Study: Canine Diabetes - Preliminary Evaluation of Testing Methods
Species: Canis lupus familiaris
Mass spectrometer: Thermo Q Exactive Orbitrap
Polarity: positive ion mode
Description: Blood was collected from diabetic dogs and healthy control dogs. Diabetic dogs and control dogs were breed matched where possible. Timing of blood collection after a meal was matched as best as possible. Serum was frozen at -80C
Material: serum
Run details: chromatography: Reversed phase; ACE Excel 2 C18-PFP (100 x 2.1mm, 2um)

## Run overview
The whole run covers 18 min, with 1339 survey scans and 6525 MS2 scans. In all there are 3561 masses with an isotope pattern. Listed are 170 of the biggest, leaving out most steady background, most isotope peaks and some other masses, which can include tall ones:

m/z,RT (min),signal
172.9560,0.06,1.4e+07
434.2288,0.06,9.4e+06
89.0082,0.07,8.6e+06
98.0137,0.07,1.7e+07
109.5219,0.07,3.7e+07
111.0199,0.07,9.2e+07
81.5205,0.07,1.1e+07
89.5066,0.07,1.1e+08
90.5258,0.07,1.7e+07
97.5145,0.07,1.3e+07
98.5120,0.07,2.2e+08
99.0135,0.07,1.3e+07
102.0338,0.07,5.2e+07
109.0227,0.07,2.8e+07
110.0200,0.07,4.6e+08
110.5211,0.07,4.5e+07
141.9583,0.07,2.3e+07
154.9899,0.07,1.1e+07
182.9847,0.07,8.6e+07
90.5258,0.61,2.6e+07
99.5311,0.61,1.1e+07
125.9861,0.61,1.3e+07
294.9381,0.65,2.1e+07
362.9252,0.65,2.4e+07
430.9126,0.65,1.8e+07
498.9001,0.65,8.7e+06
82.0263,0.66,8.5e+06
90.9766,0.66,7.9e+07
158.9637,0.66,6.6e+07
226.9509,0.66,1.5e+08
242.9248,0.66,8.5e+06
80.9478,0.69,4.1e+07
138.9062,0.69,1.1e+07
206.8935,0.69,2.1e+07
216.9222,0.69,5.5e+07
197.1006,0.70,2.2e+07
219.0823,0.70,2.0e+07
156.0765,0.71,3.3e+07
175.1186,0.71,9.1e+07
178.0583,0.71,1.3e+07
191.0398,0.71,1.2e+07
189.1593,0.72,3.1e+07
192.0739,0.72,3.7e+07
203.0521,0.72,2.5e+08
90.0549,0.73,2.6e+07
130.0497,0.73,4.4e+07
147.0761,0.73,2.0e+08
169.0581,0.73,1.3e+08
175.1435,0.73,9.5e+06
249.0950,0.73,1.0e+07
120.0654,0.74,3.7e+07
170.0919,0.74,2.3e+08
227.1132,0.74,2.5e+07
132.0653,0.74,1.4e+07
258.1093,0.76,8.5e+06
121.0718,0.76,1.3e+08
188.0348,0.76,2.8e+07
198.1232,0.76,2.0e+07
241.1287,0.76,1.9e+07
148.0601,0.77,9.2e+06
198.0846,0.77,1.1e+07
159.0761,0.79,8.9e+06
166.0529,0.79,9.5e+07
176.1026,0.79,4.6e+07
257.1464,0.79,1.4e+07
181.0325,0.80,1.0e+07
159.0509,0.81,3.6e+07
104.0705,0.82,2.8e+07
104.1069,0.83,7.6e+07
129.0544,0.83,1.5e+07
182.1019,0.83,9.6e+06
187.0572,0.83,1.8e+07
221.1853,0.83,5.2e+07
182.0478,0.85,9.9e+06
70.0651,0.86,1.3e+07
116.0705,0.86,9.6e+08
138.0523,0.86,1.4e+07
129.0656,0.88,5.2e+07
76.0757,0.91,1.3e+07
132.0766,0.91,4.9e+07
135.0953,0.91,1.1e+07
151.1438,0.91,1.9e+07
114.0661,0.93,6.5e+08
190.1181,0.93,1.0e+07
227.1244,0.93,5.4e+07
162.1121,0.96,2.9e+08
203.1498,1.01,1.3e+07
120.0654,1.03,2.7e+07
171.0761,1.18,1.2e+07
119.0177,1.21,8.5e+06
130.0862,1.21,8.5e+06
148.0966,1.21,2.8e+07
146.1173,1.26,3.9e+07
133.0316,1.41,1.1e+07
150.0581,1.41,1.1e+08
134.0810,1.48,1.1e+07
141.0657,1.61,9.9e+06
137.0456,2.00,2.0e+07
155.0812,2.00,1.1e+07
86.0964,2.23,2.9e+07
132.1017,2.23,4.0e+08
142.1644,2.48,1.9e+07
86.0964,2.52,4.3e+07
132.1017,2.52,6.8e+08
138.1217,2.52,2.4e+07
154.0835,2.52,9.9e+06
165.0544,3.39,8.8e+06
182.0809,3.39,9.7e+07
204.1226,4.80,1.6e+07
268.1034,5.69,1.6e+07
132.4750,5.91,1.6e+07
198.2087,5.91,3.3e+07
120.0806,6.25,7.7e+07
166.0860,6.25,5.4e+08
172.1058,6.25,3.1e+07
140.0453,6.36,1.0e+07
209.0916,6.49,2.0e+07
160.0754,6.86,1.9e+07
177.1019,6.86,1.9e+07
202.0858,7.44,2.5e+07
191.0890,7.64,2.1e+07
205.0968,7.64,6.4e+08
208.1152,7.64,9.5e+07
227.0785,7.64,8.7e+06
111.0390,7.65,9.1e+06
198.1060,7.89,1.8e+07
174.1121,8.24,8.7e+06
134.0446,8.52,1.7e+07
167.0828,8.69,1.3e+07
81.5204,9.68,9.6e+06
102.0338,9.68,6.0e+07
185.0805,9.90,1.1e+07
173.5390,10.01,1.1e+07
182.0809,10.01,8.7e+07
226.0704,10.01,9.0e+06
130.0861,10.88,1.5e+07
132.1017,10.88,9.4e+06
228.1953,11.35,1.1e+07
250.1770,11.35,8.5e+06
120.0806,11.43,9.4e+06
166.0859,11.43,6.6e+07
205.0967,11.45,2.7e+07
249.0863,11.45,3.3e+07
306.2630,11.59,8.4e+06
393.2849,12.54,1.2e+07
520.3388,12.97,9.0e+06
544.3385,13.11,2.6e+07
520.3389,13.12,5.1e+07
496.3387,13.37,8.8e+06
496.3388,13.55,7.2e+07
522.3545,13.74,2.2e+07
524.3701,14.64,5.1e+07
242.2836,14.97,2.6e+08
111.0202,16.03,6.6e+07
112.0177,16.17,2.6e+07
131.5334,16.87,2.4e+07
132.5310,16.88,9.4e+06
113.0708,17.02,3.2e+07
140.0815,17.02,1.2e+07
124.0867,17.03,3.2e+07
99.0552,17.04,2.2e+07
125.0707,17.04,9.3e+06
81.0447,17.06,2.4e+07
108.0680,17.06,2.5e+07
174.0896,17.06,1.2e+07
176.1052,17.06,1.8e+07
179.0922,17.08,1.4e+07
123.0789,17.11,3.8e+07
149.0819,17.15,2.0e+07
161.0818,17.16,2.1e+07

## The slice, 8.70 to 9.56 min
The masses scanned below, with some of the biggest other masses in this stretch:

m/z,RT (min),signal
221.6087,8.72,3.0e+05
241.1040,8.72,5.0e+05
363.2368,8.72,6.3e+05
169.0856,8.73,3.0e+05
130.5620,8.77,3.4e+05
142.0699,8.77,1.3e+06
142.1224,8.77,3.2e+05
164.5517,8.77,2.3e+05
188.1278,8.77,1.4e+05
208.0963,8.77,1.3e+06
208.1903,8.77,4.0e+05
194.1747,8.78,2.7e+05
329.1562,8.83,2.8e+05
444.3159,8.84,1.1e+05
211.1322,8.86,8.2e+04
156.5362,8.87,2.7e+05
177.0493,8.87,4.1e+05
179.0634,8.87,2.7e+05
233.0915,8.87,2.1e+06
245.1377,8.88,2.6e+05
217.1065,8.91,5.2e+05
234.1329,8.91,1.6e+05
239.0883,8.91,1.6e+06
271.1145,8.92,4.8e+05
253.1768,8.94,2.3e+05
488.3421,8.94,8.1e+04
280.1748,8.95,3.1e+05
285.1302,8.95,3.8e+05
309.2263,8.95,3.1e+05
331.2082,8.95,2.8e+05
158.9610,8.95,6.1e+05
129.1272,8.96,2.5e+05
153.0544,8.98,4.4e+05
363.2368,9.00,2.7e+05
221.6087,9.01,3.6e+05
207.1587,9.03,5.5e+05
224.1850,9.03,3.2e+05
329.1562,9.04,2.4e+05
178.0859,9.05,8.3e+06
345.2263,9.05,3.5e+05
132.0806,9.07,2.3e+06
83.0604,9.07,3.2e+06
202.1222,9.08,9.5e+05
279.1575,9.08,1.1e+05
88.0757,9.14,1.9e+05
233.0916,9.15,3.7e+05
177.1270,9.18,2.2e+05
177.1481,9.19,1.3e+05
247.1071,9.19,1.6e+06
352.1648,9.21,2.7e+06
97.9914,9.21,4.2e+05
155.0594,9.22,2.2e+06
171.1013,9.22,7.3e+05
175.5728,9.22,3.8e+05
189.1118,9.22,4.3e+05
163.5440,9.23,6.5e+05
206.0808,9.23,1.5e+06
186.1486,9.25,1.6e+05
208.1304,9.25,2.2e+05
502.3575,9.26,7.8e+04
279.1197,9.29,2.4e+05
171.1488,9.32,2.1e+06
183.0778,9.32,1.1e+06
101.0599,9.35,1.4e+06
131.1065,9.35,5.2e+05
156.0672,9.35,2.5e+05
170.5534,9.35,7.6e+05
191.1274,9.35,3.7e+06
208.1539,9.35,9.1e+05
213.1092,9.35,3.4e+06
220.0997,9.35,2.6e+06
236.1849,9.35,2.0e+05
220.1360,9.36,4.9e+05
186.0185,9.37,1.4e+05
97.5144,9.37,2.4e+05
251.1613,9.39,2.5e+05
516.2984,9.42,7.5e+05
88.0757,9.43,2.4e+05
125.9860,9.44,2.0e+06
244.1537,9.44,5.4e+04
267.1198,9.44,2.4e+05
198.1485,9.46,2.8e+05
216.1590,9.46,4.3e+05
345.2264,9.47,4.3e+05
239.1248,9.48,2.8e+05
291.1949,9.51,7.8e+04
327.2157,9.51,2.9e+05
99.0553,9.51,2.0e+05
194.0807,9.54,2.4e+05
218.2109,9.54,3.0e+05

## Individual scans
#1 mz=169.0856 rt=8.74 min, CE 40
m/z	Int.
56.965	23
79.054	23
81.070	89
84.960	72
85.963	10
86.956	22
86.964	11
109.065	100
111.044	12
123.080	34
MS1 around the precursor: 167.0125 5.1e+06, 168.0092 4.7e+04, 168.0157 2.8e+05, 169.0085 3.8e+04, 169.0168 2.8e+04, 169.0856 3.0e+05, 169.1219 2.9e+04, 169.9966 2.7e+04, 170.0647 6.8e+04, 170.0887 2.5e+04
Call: Mass differences fit CH2O2 to 123.080, C2H4O2 to 109.065. Ion C9H13O3+, likely [M+H]+ of C9H12O3; structure open. (p = 0.86).
Possible structures for C9H12O3 [M+H]+ (probability): 3-methyl-2-(3-oxobutyl)-2H-furan-5-one, CC(=O)CCC1OC(=O)C=C1C, p=0.18; 3,5-dimethyl-5-(2-oxopropyl)furan-2-one, CC(=O)CC1(C)C=C(C)C(=O)O1, p=0.14; CC(=O)CCC1=C(C)COC1=O (in silico), p=0.07; CC(=O)CC1OC(=O)C(C)=C1C (in silico), p=0.03; not listed, p=0.58

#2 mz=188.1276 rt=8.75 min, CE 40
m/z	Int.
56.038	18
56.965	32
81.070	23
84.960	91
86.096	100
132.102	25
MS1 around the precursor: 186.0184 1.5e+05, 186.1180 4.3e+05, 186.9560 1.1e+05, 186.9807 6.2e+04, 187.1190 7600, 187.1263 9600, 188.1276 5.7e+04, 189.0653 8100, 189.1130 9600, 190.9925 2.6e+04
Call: Ion C9H18NO3+, likely [M+H]+ of C9H17NO3; structure open. (p = 0.93). Likely class: Carboxylic acids and derivatives.
Possible structures for C9H17NO3 [M+H]+ (probability): 4-methyl-2-(propanoylamino)pentanoic acid, CCC(=O)NC(CC(C)C)C(=O)O, p=0.13; not listed, p=0.87

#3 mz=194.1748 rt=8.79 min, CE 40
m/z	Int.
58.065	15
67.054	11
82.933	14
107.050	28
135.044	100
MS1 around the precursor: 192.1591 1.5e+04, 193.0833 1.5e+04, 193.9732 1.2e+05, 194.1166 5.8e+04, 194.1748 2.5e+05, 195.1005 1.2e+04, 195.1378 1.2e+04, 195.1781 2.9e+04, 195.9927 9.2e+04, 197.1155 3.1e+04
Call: No confident formula. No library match.

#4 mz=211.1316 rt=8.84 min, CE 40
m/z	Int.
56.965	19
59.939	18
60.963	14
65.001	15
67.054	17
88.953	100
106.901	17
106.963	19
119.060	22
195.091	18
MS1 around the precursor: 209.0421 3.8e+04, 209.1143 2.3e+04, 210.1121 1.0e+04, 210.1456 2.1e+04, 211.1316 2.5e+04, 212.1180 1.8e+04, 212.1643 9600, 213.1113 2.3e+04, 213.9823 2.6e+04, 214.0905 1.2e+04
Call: No confident formula. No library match.

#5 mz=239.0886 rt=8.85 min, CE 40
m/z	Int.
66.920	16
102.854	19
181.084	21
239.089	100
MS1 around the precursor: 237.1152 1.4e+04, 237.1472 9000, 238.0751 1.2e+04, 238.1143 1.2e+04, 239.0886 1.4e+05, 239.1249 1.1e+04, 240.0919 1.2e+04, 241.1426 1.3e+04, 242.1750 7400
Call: Best ion formula, uncertain: C10H16NaO5+. This ion alone may not settle the call.

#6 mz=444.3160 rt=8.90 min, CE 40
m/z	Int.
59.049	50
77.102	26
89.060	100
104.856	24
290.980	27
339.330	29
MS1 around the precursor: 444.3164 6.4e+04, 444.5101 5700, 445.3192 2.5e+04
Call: No confident formula. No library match.

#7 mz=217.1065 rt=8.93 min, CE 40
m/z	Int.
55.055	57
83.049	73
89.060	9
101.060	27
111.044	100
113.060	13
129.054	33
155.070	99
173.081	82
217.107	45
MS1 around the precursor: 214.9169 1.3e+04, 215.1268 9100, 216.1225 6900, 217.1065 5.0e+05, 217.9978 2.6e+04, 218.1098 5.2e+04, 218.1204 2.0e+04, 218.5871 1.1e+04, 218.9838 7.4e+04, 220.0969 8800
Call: Elutes with scan 5, and the two masses fit one molecule, C10H16O5, as [M+Na]+ there and [M+H]+ here. So this ion is probably C10H17O5+.

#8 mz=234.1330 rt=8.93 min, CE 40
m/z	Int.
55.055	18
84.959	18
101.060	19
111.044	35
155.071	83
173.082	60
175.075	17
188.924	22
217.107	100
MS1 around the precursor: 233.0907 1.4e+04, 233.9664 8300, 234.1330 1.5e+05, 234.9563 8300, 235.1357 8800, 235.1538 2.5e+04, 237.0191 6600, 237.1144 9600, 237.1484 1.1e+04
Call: Appears at about the same time as scan 5, and the two masses fit one molecule, C10H16O5, as [M+Na]+ there and [M+NH4]+ here. Mass differences fit NH3 to 217.107. Likely Lactone G (AA-DEG), O=C1CCCCC(=O)OCCOCCO1 (C10H16O5, [M+NH4]+). (p = 0.83).
Possible structures for C10H16O5 [M+NH4]+ (probability): Lactone G (AA-DEG), O=C1CCCCC(=O)OCCOCCO1, p=0.83; not listed, p=0.17

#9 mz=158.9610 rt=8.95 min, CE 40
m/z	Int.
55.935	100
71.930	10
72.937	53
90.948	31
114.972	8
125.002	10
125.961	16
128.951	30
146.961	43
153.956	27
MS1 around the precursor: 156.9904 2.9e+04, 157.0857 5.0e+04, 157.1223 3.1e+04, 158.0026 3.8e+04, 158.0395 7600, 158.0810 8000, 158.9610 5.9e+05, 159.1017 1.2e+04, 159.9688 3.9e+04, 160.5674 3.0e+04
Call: Likely inorganic or metal-containing ion. (p = 0.80)

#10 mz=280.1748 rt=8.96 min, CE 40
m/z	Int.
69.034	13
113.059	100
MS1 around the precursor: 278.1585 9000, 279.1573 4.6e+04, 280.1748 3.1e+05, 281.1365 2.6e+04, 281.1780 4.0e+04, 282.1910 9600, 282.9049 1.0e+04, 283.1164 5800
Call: The ion is C12H26NO6+. (p = 0.90).
Possible structures for C12H22O6 [M+NH4]+ (probability): C=C(C)C(=O)OCCOCCOCCOCCO, p=0.12; C=C(C)C(=O)OCCOCCOCCOCOC, p=0.03; not listed, p=0.85

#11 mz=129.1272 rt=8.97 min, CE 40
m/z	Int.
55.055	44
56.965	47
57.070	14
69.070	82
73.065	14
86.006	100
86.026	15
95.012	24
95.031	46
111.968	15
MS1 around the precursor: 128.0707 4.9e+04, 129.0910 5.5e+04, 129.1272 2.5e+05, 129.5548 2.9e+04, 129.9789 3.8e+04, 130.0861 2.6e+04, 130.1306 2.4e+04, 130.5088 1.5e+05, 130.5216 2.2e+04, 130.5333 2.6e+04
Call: Mass differences fit C4H8 to 73.065. Ion C8H17O+, likely [M+H]+ of C8H16O; structure open. Much of the strong signal is not assigned to this ion.

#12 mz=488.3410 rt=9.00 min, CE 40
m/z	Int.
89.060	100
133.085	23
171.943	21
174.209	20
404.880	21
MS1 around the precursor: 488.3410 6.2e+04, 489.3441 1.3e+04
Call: No confident formula. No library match.

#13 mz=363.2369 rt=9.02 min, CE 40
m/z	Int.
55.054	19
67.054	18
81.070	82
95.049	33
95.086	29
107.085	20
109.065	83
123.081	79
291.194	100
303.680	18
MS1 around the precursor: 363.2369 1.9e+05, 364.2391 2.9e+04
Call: Best ion formula, uncertain: C18H35O7+. (p = 0.55)

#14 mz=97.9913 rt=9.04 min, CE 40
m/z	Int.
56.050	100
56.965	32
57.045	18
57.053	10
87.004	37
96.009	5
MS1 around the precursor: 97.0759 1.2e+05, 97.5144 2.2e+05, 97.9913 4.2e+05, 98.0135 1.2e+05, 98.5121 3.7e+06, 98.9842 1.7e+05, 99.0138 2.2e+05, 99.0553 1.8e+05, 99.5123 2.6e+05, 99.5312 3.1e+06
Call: No confident formula. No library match. The spectrum may be mixed.

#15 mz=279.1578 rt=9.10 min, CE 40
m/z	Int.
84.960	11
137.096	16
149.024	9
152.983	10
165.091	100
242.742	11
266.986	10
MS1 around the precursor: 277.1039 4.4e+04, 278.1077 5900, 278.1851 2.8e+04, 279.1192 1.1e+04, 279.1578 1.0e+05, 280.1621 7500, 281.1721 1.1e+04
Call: Ion C16H23O4+, likely [M+H]+ of C16H22O4; structure open. (p = 0.94).
Possible structures for C16H22O4 [M+H]+ (probability): alpha-Cehc, Cc1c(C)c2c(c(C)c1O)CCC(C)(CCC(=O)O)O2, p=0.49; Cc1c(C)c2c(c(C)c1O)CC(CCC(=O)O)C(C)O2, p=0.08; alpha-tocopheronolactone, Cc1c(C)c(O)c(CCC2(C)CCC(=O)O2)c(C)c1O, p=0.06; Cc1c(C)c2c(c(C)c1O)CC(CC(=O)O)C(C)(C)O2, p=0.04; not listed, p=0.33

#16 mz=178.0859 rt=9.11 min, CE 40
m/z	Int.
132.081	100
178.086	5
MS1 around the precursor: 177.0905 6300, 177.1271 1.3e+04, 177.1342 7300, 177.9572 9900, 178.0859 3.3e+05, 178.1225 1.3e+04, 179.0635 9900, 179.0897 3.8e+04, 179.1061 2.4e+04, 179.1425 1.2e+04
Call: The ion is C10H12NO2+. (p = 0.99)

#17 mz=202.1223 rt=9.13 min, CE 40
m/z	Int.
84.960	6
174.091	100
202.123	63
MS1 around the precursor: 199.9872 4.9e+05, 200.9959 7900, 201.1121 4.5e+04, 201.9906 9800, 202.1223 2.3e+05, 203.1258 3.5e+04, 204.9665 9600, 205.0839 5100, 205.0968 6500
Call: Mass differences fit C2H4 to 174.091. Best ion formula, uncertain: C13H16NO+. The call may need more than this one scan. (p = 0.84).
Possible structures for C13H15NO [M+H]+ (probability): 6-ethoxy-2,4-dimethylquinoline, CCOc1ccc2nc(C)cc(C)c2c1, p=0.19; not listed, p=0.81

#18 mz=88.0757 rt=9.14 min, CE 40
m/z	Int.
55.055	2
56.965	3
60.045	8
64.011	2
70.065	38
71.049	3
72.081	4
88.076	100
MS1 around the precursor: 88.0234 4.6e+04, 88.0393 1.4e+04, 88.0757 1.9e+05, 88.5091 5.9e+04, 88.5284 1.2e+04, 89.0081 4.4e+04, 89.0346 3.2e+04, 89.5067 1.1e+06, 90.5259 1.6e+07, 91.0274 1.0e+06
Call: Ion C4H10NO+, likely [M+H]+ of C4H9NO; structure open. (p = 0.82).
Possible structures for C4H9NO [M+H]+ (probability): 3-aminobut-3-en-2-ol, C=C(N)C(C)O, p=0.12; 1-aminobut-3-en-1-ol, C=CCC(N)O, p=0.04; 2-methylazetidin-2-ol, CC1(O)CCN1, p=0.04; not listed, p=0.80

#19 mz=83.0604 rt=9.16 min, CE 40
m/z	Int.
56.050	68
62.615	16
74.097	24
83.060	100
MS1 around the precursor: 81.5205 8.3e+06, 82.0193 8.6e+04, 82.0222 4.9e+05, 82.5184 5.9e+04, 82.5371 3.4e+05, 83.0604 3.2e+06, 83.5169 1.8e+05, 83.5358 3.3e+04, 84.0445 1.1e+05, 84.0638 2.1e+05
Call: Mass differences fit HCN to 56.050. Ion C4H7N2+, likely [M+H]+ of C4H6N2; structure open. (p = 0.95).
Possible structures for C4H6N2 [M+H]+ (probability): Fomepizole, Cc1cn[nH]c1, p=0.21; 4-methylimidazole, Cc1cnc[nH]1, p=0.07; not listed, p=0.72

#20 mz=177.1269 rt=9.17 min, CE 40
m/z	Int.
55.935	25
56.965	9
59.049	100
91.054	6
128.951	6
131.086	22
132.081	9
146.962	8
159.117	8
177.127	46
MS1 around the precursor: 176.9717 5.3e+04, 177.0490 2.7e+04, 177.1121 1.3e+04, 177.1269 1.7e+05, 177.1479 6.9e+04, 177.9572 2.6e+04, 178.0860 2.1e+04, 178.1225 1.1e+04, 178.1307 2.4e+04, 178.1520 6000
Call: The ion is C12H17O+. (p = 0.96)

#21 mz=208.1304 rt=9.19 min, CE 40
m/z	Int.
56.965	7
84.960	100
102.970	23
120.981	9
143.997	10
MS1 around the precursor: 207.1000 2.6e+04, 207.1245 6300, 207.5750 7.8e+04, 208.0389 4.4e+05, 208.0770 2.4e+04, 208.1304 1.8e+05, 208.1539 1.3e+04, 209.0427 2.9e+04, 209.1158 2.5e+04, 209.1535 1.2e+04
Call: The ion is C10H19NNaO2+. This ion alone may not settle the call. Much of the strong signal is not assigned to this ion. The spectrum may be mixed.

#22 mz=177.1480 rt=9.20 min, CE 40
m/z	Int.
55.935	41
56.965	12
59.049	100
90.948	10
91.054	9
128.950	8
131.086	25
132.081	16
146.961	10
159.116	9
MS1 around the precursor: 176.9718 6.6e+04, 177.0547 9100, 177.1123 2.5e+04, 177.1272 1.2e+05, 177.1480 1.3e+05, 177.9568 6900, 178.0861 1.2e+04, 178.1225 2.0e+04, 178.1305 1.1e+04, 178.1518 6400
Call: No confident formula. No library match. The spectrum may be mixed.

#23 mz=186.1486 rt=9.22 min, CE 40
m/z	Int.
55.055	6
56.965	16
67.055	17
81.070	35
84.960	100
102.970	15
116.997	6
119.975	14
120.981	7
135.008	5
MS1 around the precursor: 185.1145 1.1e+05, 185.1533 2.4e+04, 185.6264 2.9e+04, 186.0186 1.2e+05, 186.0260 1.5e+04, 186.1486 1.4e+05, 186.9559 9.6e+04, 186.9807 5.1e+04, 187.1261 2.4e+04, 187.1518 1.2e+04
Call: The ion is C10H20NO2+. Much of the strong signal is not assigned to this ion. The spectrum may be mixed.

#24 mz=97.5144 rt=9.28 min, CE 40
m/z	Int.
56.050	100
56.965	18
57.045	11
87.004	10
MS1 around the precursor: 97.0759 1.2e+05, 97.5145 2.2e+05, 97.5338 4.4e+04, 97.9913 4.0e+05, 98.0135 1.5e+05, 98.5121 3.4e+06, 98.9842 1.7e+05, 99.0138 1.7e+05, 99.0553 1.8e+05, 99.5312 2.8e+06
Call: No confident formula. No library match. The spectrum may be mixed.

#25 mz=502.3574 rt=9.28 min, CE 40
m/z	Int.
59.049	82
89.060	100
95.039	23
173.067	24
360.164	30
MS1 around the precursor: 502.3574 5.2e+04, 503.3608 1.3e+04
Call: No confident formula. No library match.

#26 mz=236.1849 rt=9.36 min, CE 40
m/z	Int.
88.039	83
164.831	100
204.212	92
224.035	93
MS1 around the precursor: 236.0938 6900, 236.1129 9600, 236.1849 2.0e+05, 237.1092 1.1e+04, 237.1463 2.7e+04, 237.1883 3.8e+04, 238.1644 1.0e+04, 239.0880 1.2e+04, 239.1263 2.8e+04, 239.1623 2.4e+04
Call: Best ion formula, uncertain: C11H26NO4+. Much of the strong signal is not assigned to this ion.

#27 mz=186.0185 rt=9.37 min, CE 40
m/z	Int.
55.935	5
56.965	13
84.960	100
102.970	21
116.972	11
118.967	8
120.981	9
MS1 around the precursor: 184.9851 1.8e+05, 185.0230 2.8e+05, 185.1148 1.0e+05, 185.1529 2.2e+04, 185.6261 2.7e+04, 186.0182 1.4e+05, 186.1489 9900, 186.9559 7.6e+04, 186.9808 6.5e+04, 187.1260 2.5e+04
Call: Likely inorganic or metal-containing ion. (p = 0.80)

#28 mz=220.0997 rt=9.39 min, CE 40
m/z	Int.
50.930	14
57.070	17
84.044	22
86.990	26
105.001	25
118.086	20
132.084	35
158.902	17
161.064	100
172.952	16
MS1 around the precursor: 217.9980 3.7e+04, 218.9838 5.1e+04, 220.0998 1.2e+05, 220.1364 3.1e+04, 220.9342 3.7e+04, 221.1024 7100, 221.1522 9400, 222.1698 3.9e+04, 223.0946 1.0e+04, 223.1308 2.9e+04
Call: Best ion formula, uncertain: C9H18NO3S+. (p = 0.76)

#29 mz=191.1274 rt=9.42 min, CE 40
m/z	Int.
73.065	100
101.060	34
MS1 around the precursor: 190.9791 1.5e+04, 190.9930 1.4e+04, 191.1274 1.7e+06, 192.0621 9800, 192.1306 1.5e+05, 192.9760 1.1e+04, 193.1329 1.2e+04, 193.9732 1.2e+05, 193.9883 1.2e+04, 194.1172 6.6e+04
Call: Ion C9H19O4+, likely [M+H]+ of C9H18O4; structure open. (p = 0.97).
Possible structures for C9H18O4 [M+H]+ (probability): 1-(1-methoxypropan-2-yloxy)propan-2-yl acetate, COCC(C)OCC(C)OC(C)=O, p=0.43; 2-(1-methoxypropan-2-yloxy)propyl acetate, COCC(C)OC(C)COC(C)=O, p=0.06; 2-(2-methoxypropoxy)propyl acetate, COC(C)COC(C)COC(C)=O, p=0.04; not listed, p=0.47

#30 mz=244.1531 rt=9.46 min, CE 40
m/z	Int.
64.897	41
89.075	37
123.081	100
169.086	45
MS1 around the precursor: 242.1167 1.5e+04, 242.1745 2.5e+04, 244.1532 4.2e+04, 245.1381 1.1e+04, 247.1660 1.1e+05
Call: The ion is C12H22NO4+. This scan alone may not settle the call. (p = 0.91)

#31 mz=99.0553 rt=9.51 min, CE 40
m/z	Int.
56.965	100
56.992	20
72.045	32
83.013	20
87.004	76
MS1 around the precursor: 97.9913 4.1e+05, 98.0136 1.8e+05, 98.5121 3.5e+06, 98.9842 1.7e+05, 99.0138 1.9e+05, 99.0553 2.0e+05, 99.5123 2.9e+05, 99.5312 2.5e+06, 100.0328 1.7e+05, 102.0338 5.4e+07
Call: Mass differences fit HCN to 72.045. No confident formula. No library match. The spectrum may be mixed.

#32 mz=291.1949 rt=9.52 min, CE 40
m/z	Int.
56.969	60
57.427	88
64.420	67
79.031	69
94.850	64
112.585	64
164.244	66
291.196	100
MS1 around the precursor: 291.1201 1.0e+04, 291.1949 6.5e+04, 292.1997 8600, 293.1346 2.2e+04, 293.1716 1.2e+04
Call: The ion is C18H27O3+. Possibly formed in the source. Much of the strong signal is not assigned to this ion.

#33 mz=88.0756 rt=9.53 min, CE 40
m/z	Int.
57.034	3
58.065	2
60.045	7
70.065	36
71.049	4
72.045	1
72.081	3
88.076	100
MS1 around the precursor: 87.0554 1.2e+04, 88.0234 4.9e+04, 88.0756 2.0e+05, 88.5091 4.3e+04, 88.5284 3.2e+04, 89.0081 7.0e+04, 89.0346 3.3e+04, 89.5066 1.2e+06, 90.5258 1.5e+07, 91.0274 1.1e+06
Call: Ion C4H10NO+, likely [M+H]+ of C4H9NO; structure open. (p = 0.82).
Possible structures for C4H9NO [M+H]+ (probability): 3-aminobut-3-en-2-ol, C=C(N)C(C)O, p=0.12; 1-aminobut-3-en-1-ol, C=CCC(N)O, p=0.04; 2-methylazetidin-2-ol, CC1(O)CCN1, p=0.04; not listed, p=0.80

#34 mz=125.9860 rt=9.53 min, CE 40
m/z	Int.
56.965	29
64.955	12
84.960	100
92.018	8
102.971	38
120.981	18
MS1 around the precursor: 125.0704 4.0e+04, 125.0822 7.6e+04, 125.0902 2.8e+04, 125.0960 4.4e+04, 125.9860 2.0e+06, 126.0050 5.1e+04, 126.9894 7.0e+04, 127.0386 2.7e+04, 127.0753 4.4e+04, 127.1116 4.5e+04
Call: Reads as calcium adduct ion (CaC3H4NO2+). (p = 0.65)

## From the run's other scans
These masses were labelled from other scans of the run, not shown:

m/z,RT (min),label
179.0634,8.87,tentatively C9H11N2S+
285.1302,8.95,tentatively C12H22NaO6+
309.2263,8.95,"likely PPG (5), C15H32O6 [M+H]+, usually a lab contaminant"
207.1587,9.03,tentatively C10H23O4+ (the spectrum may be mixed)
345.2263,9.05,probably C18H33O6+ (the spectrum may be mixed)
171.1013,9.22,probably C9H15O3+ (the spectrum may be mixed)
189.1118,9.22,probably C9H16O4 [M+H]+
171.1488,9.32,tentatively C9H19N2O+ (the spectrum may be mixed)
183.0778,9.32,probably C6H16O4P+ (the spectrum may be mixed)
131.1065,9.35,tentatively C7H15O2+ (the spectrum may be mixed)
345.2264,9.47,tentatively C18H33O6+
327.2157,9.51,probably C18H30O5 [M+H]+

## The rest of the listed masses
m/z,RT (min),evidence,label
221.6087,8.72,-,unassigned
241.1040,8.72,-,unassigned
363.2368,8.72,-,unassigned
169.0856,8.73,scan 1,probably C9H12O3 [M+H]+
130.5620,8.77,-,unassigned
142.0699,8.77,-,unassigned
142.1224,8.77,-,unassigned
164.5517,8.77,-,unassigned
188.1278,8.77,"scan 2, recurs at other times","probably C9H17NO3 [M+H]+ (perhaps background, or a peak's tail)"
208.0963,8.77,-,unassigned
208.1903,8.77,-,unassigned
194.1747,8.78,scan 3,unassigned
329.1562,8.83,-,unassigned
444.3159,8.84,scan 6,unassigned
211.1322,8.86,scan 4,unassigned
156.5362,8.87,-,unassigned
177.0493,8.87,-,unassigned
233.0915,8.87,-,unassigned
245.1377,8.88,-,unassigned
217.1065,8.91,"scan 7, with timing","probably [M+H]+ of the molecule that gives 234.1329 (likely Lactone G (AA-DEG)), usually a lab contaminant"
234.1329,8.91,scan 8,"likely Lactone G (AA-DEG), C10H16O5 [M+NH4]+, usually a lab contaminant"
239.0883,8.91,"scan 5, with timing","probably [M+Na]+ of the molecule that gives 234.1329 (likely Lactone G (AA-DEG)), usually a lab contaminant"
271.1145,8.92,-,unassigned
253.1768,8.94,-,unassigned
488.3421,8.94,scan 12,unassigned
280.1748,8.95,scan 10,C12H26NO6+
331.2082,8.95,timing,"probably [M+Na]+ of the molecule that gives 309.2263 (likely PPG (5)), usually a lab contaminant"
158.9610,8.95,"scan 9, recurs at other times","probably an inorganic or metal-containing ion (perhaps background, or a peak's tail)"
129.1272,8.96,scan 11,probably C8H16O [M+H]+ (the spectrum may be mixed)
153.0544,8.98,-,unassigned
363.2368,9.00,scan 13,tentatively C18H35O7+
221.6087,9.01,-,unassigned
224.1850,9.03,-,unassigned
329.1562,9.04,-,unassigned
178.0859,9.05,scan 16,C10H12NO2+
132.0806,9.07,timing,probably an in-source fragment of the molecule that gives 178.0859 (C10H12NO2+)
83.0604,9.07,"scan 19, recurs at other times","probably C4H6N2 [M+H]+ (perhaps background, or a peak's tail)"
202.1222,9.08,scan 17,tentatively C13H16NO+
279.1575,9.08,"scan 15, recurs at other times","probably C16H22O4 [M+H]+ (perhaps background, or a peak's tail)"
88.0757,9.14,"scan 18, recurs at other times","probably C4H9NO [M+H]+ (perhaps background, or a peak's tail)"
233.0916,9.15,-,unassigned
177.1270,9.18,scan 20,C12H17O+
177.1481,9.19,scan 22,unassigned
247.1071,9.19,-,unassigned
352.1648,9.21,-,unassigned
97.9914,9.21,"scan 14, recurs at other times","unassigned (perhaps background, or a peak's tail)"
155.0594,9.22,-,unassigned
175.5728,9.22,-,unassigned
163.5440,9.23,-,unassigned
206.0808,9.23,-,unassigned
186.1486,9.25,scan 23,probably C10H20NO2+ (the spectrum may be mixed)
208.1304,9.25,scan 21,probably C10H19NNaO2+ (the spectrum may be mixed)
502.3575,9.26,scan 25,unassigned
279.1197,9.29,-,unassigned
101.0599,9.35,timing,probably an in-source fragment of the molecule that gives 191.1274 (C9H18O4)
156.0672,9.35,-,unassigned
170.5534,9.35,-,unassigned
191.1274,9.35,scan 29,probably C9H18O4 [M+H]+
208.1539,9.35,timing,probably [M+NH4]+ of the molecule that gives 191.1274 (C9H18O4)
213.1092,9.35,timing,probably [M+Na]+ of the molecule that gives 191.1274 (C9H18O4)
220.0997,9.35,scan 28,tentatively C9H18NO3S+
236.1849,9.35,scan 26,tentatively C11H26NO4+ (the spectrum may be mixed)
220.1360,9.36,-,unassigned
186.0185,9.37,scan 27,probably an inorganic or metal-containing ion
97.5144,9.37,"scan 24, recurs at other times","unassigned (perhaps background, or a peak's tail)"
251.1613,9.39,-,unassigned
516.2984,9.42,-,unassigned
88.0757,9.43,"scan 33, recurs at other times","probably C4H9NO [M+H]+ (perhaps background, or a peak's tail)"
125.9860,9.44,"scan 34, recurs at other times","probably a calcium adduct ion (perhaps background, or a peak's tail)"
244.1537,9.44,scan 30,probably C12H22NO4+
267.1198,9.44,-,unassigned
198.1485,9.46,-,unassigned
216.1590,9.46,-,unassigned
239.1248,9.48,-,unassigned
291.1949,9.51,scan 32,probably C18H27O3+ (the spectrum may be mixed)
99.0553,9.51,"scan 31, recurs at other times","unassigned (perhaps background, or a peak's tail)"
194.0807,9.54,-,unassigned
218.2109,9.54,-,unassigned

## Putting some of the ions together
- At 8.91 min, 3 masses probably come from one molecule, likely Lactone G (AA-DEG) (C10H16O5), usually a lab contaminant: 234.1329 [M+NH4]+, 217.1065 [M+H]+ and 239.0883 [M+Na]+.
- At 8.95 min, 2 masses probably come from one molecule, likely PPG (5) (C15H32O6), usually a lab contaminant: 309.2263 [M+H]+ and 331.2082 [M+Na]+.
- At 9.35 min, 4 masses probably come from one molecule, C9H18O4: 191.1274 [M+H]+, 213.1092 [M+Na]+, 208.1539 [M+NH4]+ and 101.0599 fragment.